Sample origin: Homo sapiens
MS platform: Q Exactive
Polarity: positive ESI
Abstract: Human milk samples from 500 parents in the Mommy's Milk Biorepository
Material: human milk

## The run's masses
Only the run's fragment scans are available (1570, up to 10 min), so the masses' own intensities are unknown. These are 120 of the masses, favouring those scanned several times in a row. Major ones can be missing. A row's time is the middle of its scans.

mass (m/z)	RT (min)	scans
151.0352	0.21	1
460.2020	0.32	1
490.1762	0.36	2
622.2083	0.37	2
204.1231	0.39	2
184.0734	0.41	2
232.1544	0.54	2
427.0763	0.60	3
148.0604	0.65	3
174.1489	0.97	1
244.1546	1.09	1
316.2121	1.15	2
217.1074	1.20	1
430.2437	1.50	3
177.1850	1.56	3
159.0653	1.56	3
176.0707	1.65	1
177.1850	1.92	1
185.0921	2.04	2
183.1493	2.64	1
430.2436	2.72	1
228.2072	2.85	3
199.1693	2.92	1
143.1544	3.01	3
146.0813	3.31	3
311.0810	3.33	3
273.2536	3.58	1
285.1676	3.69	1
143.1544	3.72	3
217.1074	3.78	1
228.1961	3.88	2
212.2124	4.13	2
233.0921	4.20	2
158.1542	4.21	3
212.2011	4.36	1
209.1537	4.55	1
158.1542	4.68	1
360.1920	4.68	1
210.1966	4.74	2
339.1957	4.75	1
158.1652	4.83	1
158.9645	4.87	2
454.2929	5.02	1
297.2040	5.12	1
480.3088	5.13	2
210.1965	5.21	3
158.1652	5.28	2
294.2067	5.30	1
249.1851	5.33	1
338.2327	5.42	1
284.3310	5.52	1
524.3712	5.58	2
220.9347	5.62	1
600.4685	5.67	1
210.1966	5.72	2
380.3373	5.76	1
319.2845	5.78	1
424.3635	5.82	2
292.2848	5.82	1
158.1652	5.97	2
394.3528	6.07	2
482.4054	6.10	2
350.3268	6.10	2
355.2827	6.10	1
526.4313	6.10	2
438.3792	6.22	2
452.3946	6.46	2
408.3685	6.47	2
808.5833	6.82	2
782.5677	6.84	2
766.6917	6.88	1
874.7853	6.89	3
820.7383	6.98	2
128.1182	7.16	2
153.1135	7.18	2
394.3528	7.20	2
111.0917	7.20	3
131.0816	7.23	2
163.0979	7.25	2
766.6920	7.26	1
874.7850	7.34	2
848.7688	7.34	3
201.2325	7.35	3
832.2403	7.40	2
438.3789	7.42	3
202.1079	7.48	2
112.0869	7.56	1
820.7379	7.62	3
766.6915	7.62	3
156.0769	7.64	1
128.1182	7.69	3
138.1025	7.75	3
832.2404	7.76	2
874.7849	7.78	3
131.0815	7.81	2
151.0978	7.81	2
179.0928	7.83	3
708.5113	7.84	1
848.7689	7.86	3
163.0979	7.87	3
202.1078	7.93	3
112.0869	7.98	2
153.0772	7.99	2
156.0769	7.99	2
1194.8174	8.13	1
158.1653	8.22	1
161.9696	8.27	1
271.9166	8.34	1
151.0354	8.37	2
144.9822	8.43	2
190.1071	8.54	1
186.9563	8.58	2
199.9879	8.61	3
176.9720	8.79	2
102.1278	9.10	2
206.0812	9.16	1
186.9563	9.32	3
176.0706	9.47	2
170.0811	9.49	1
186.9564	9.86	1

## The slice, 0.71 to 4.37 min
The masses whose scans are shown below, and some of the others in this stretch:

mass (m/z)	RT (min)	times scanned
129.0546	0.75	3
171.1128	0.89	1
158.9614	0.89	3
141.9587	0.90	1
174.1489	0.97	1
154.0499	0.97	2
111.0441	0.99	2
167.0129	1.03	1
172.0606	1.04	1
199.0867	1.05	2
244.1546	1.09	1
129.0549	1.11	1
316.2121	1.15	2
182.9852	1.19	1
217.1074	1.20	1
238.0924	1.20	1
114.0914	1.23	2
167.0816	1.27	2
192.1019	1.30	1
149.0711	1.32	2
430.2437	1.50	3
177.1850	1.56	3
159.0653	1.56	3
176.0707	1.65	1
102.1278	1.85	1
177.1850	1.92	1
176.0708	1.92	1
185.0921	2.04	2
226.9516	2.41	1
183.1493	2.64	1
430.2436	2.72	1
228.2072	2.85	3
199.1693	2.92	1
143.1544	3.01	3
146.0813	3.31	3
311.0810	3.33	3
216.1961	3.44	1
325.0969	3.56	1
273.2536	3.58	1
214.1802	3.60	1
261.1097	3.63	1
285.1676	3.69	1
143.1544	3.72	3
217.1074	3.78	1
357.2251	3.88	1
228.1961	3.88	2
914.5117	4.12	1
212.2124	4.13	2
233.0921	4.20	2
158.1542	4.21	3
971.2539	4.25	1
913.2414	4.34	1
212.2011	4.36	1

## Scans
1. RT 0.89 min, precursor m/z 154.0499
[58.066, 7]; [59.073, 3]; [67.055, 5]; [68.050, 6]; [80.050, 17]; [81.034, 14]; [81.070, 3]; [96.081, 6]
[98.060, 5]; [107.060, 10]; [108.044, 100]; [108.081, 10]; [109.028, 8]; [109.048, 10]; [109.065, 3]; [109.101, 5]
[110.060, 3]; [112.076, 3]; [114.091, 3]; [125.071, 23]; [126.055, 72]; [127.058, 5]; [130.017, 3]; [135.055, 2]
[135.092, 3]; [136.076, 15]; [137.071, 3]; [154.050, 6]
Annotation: Ion C7H8NO3+, likely [M+H]+ of C7H7NO3; structure open. (p = 0.81).
Fragment ions: 154.050 precursor; 126.055 C6H8NO2+ loss of CO; 109.028 C6H5O2+ loss of CH3NO; 108.044 C6H6NO+ loss of CH2O2; 98.060 C5H8NO+ loss of C2O2; 81.034 C5H5O+ loss of C2H3NO2; 80.050 C5H6N+ loss of C2H2O3; 68.050 C4H6N+ loss of C3H2O3; 67.055 C5H7+ loss of C2HNO3

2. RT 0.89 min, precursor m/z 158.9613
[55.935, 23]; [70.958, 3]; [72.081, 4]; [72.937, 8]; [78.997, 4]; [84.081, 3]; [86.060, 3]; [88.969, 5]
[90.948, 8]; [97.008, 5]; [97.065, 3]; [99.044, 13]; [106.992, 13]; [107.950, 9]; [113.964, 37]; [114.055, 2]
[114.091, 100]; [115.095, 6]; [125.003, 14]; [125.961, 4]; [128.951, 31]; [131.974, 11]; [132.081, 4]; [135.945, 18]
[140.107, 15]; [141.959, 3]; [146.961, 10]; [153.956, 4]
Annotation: Likely salt cluster ion. (p = 0.96)

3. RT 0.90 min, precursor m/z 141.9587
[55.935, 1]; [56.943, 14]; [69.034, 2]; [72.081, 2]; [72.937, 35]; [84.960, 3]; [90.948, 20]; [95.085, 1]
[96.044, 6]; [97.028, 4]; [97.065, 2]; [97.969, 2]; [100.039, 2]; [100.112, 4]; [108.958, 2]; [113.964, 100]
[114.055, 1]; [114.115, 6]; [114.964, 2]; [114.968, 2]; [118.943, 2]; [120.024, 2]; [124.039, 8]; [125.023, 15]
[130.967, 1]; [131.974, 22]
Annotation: Likely inorganic or metal-containing ion. (p = 0.80)

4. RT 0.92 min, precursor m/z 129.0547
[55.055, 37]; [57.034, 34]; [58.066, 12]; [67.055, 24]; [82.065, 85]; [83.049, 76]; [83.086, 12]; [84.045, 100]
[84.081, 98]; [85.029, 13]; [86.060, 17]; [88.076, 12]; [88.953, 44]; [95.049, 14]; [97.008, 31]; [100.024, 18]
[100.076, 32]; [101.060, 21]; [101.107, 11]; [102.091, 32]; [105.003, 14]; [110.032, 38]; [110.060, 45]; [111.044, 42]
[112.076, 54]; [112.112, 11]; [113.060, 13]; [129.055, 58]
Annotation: Mass differences fit H2O to 111.044, CO to 101.060, CH2O2 to 83.049, C2H2O3 to 55.055. Fragments with one fitting formula: 113.060 C6H9O2+, 111.044 C6H7O2+, 101.060 C5H9O2+, 95.049 C6H7O+, 85.029 C4H5O2+, 84.045 C4H6NO+, 83.049 C5H7O+, 67.055 C5H7+, 57.034 C3H5O+. Often a marker: 84.045 (glutamate or glutamine fragment); isomers are possible. Formula: undetermined. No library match.

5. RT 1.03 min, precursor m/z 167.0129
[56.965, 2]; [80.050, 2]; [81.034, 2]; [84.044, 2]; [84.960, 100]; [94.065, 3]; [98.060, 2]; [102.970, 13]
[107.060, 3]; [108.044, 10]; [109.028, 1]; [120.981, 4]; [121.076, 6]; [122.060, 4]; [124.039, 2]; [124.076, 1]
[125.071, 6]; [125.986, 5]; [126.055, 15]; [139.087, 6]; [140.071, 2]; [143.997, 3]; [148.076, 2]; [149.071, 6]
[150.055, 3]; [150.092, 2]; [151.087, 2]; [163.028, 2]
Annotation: Likely calcium adduct ion: CaC5H7N2O2+. (p = 0.65)

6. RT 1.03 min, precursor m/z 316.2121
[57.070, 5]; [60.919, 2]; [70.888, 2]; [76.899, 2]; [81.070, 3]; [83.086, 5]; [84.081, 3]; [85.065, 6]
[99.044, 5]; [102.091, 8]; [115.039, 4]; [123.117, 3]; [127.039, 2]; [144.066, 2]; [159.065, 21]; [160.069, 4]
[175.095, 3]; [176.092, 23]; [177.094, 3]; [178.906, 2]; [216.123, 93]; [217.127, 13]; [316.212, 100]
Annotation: [M+H]+ of C16H29NO5; best candidate, uncertain: COC(=O)CCC(=O)OCCN1C(C)(C)CC(O)CC1(C)C. (p = 0.64).
Chance of each structure for C16H29NO5 [M+H]+: COC(=O)CCC(=O)OCCN1C(C)(C)CC(O)CC1(C)C: 0.64; C=C(CC(=O)OC)OOCCN1C(C)(C)CC(O)CC1(C)C: 0.06; COC(=O)CCC(=O)OCCN1C(C)(C)CCC(O)C1(C)C: 0.03; none of these: 0.27
Fragment ions: 316.212 precursor; 216.123 C10H18NO4+; 176.092 C7H14NO4+; 159.065 C7H11O4+; 115.039 C5H7O3+; 102.091 C5H12NO+; 99.044 C5H7O2+; 85.065 C5H9O+; 83.086 C6H11+; 57.070 C4H9+

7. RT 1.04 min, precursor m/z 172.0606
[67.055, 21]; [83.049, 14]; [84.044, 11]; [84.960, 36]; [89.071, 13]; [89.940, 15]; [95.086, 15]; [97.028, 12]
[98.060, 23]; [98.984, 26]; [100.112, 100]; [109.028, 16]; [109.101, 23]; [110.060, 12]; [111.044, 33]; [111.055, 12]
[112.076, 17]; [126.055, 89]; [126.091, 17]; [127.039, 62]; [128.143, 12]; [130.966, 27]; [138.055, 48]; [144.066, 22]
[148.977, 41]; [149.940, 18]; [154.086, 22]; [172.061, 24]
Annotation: Composition C7H10NO4+; not identified further. This scan alone may not settle the call.

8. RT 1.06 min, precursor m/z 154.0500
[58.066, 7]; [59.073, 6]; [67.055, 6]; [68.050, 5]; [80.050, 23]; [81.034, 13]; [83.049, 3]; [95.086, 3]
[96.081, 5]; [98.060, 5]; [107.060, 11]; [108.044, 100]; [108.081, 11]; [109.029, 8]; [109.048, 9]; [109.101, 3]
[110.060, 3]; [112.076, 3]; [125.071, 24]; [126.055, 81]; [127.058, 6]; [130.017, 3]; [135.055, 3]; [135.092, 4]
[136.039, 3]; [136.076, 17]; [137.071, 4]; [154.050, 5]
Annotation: Ion C7H8NO3+, likely [M+H]+ of C7H7NO3; structure open. (p = 0.81).
Fragment ions: 154.050 precursor; 126.055 C6H8NO2+ loss of CO; 109.029 C6H5O2+ loss of CH3NO; 108.044 C6H6NO+ loss of CH2O2; 98.060 C5H8NO+ loss of C2O2; 81.034 C5H5O+ loss of C2H3NO2; 80.050 C5H6N+ loss of C2H2O3; 68.050 C4H6N+ loss of C3H2O3; 67.055 C5H7+ loss of C2HNO3

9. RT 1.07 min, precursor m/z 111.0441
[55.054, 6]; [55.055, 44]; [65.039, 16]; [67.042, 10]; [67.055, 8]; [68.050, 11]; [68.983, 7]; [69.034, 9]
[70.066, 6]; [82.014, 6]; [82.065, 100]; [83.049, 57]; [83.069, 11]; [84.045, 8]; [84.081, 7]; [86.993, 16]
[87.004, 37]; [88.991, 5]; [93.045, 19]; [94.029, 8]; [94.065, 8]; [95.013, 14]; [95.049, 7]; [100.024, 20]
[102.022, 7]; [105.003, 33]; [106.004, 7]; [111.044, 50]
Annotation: Ion C6H7O2+, likely [M+H]+ of C6H6O2; structure open.

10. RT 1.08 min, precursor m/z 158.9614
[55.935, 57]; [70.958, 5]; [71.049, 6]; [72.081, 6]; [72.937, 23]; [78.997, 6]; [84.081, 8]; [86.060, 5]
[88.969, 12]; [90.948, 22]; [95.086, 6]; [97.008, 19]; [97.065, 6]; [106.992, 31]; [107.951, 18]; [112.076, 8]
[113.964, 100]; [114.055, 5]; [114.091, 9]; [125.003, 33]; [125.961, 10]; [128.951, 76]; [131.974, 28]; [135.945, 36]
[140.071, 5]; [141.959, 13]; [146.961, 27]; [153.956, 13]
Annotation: Likely salt cluster ion. (p = 0.80)

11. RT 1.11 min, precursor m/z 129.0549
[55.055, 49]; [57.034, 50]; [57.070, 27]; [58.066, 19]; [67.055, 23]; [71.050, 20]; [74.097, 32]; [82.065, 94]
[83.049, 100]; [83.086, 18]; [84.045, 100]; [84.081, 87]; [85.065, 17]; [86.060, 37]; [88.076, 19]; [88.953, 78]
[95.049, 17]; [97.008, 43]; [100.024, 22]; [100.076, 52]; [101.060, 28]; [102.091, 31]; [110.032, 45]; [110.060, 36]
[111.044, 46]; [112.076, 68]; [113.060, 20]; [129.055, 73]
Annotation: Mass differences fit H2O to 111.044, CO to 101.060, CH2O2 to 83.049, C2H2O3 to 55.055. Fragments with one fitting formula: 113.060 C6H9O2+, 111.044 C6H7O2+, 101.060 C5H9O2+, 95.049 C6H7O+, 85.065 C5H9O+, 84.045 C4H6NO+, 83.049 C5H7O+, 71.050 C4H7O+, 67.055 C5H7+, 57.070 C4H9+. Often a marker: 84.045 (glutamate or glutamine fragment); isomers are possible. Formula: undetermined. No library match.

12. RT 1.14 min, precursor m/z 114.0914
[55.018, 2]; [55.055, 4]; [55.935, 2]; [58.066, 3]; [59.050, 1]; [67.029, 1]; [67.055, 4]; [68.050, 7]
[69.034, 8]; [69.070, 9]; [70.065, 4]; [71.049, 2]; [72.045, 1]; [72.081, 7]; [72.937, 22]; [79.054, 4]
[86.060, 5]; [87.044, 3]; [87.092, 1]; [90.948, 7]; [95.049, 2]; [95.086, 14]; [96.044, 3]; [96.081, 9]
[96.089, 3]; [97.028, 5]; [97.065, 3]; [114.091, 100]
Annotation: Ion C6H12NO+, likely [M+H]+ of C6H11NO; structure open. (p = 0.88).
Chance of each structure for C6H11NO [M+H]+: Caprolactam, OC1=NCCCCC1: 0.07; (5-methyl-2H-furan-5-yl)methanamine, CC1(CN)C=CCO1: 0.03; none of these: 0.90
Fragment ions: 114.091 precursor; 97.065 C6H9O+ loss of NH3; 96.081 C6H10N+ loss of H2O; 86.060 C4H8NO+ loss of C2H4; 79.054 C6H7+ loss of H2O + NH3; 72.081 C4H10N+ loss of C2H2O; 72.045 C3H6NO+ loss of C3H6; 71.049 C4H7O+ loss of C2H5N; 70.065 C4H8N+ loss of C2H4O; 69.070 C5H9+ loss of CH3NO; 69.034 C4H5O+ loss of C2H7N; 68.050 C4H6N+ loss of C2H6O; 67.055 C5H7+ loss of CH5NO; 59.050 C3H7O+ loss of C3H5N; 58.066 C3H8N+ loss of C3H4O; 55.055 C4H7+ loss of C2H5NO; 55.018 C3H3O+ loss of C3H9N

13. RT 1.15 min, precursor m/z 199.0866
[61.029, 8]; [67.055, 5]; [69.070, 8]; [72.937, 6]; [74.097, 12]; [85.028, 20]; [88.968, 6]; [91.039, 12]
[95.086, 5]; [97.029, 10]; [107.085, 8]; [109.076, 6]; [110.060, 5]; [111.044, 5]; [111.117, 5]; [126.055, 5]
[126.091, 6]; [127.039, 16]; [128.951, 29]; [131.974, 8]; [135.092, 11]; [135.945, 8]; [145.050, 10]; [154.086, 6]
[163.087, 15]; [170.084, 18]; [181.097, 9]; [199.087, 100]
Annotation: Fragments with one fitting formula: 135.092 C8H11N2+, 111.117 C8H15+, 107.085 C8H11+, 95.086 C7H11+, 74.097 C4H12N+, 61.029 C2H5O2+. Formula: undetermined. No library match.

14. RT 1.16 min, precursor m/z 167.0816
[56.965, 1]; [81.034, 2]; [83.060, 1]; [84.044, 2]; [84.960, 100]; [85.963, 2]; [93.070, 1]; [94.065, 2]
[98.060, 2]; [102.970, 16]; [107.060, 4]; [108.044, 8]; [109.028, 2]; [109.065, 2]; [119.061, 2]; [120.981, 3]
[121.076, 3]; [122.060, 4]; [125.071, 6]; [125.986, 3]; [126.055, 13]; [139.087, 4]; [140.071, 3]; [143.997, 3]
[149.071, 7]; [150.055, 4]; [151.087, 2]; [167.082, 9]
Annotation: Ion C8H11N2O2+, likely [M+H]+ of C8H10N2O2; structure open. Some main peaks are unassigned, so the spectrum may be mixed.

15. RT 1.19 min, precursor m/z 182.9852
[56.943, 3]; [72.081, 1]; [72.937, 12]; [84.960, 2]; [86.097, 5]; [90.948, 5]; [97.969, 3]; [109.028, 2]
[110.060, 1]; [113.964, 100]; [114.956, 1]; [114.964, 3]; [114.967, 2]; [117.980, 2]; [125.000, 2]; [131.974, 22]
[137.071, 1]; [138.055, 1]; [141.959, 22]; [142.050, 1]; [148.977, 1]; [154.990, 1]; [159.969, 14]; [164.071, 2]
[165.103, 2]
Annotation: Likely inorganic or metal-containing ion. (p = 0.80)

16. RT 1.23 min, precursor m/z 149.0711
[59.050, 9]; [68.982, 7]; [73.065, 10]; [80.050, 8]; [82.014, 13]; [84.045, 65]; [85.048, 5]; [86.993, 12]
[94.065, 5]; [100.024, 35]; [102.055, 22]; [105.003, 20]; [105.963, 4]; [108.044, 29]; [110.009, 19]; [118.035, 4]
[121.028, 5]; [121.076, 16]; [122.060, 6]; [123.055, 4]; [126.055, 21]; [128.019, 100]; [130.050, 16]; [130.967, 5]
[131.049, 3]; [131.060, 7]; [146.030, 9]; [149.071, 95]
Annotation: Composition C8H9N2O+; not identified further. This scan alone may not settle the call. Some main peaks are unassigned, so the spectrum may be mixed.

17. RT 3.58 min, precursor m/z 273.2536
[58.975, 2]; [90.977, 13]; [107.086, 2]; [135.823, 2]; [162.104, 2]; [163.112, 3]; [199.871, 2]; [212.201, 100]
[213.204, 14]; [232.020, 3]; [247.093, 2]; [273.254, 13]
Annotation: Ranked ion formulas (unconfirmed): C15H33N2O2+ 0.35. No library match.

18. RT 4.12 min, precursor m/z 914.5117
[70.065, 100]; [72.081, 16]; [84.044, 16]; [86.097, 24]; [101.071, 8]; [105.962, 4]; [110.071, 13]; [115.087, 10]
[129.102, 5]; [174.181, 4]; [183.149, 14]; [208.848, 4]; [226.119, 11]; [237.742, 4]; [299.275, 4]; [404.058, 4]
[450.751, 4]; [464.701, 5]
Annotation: Fragments with one fitting formula: 115.087 C5H11N2O+, 110.071 C5H8N3+, 101.071 C4H9N2O+, 86.097 C5H12N+, 84.044 C4H6NO+, 72.081 C4H10N+, 70.065 C4H8N+. Often a marker: 86.097 (leucine or isoleucine immonium), 84.044 (glutamate or glutamine fragment), 70.065 (proline immonium); isomers are possible. Formula: undetermined. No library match.

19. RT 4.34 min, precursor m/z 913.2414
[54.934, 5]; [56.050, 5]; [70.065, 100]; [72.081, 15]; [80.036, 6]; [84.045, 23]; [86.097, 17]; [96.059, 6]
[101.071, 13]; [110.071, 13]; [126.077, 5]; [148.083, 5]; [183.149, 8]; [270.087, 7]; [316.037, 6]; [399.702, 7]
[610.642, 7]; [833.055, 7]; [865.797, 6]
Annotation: Fragments with one fitting formula: 110.071 C5H8N3+, 101.071 C4H9N2O+, 86.097 C5H12N+, 84.045 C4H6NO+, 72.081 C4H10N+, 70.065 C4H8N+. Often a marker: 86.097 (leucine or isoleucine immonium), 84.045 (glutamate or glutamine fragment), 70.065 (proline immonium); isomers are possible. Formula: undetermined. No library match.

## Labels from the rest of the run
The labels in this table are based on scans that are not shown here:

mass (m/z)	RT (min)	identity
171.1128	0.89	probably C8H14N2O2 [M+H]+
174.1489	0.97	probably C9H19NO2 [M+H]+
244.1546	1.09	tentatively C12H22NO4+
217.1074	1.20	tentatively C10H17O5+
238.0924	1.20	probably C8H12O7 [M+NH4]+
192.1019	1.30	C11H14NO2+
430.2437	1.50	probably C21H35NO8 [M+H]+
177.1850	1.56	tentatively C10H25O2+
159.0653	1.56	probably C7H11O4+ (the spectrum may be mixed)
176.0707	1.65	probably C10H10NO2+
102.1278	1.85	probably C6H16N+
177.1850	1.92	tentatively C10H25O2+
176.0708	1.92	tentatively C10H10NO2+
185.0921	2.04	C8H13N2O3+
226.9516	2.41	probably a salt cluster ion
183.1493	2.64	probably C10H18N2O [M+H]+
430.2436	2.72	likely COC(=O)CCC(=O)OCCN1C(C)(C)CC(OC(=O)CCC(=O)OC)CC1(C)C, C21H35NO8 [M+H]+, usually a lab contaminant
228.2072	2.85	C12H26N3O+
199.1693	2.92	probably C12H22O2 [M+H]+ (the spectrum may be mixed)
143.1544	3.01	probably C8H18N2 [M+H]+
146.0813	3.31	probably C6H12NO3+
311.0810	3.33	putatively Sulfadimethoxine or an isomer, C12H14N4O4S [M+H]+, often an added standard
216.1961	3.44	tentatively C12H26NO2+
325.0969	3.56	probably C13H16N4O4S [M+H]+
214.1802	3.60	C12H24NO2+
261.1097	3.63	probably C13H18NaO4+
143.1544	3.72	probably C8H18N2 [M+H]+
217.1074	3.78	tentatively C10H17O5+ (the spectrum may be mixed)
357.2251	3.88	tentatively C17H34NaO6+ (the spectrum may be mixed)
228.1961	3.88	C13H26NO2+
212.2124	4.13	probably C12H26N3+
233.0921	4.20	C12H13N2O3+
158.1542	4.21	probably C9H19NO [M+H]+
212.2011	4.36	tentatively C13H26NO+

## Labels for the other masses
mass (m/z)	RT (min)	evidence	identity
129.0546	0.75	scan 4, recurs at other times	not assigned (perhaps background, or a peak's tail)
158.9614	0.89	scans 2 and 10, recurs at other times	probably a salt cluster ion (perhaps background, or a peak's tail)
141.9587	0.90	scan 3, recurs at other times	probably an inorganic or metal-containing ion (perhaps background, or a peak's tail)
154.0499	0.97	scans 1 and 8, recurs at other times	probably C7H7NO3 [M+H]+ (perhaps background, or a peak's tail)
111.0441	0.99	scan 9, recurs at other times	probably C6H6O2 [M+H]+ (perhaps background, or a peak's tail)
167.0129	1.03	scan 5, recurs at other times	probably a calcium adduct ion (perhaps background, or a peak's tail)
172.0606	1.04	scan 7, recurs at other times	probably C7H10NO4+ (perhaps background, or a peak's tail)
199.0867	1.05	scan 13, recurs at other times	not assigned (perhaps background, or a peak's tail)
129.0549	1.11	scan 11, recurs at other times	not assigned (perhaps background, or a peak's tail)
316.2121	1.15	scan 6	tentatively COC(=O)CCC(=O)OCCN1C(C)(C)CC(O)CC1(C)C, C16H29NO5 [M+H]+, usually a lab contaminant
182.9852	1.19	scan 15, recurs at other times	probably an inorganic or metal-containing ion (perhaps background, or a peak's tail)
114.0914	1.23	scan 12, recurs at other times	probably C6H11NO [M+H]+ (perhaps background, or a peak's tail)
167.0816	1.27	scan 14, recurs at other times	probably C8H10N2O2 [M+H]+ (the spectrum may be mixed) (perhaps background, or a peak's tail)
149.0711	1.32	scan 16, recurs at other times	probably C8H9N2O+ (the spectrum may be mixed) (perhaps background, or a peak's tail)
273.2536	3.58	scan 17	not assigned
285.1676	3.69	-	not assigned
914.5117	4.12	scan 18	not assigned
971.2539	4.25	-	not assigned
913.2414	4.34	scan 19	not assigned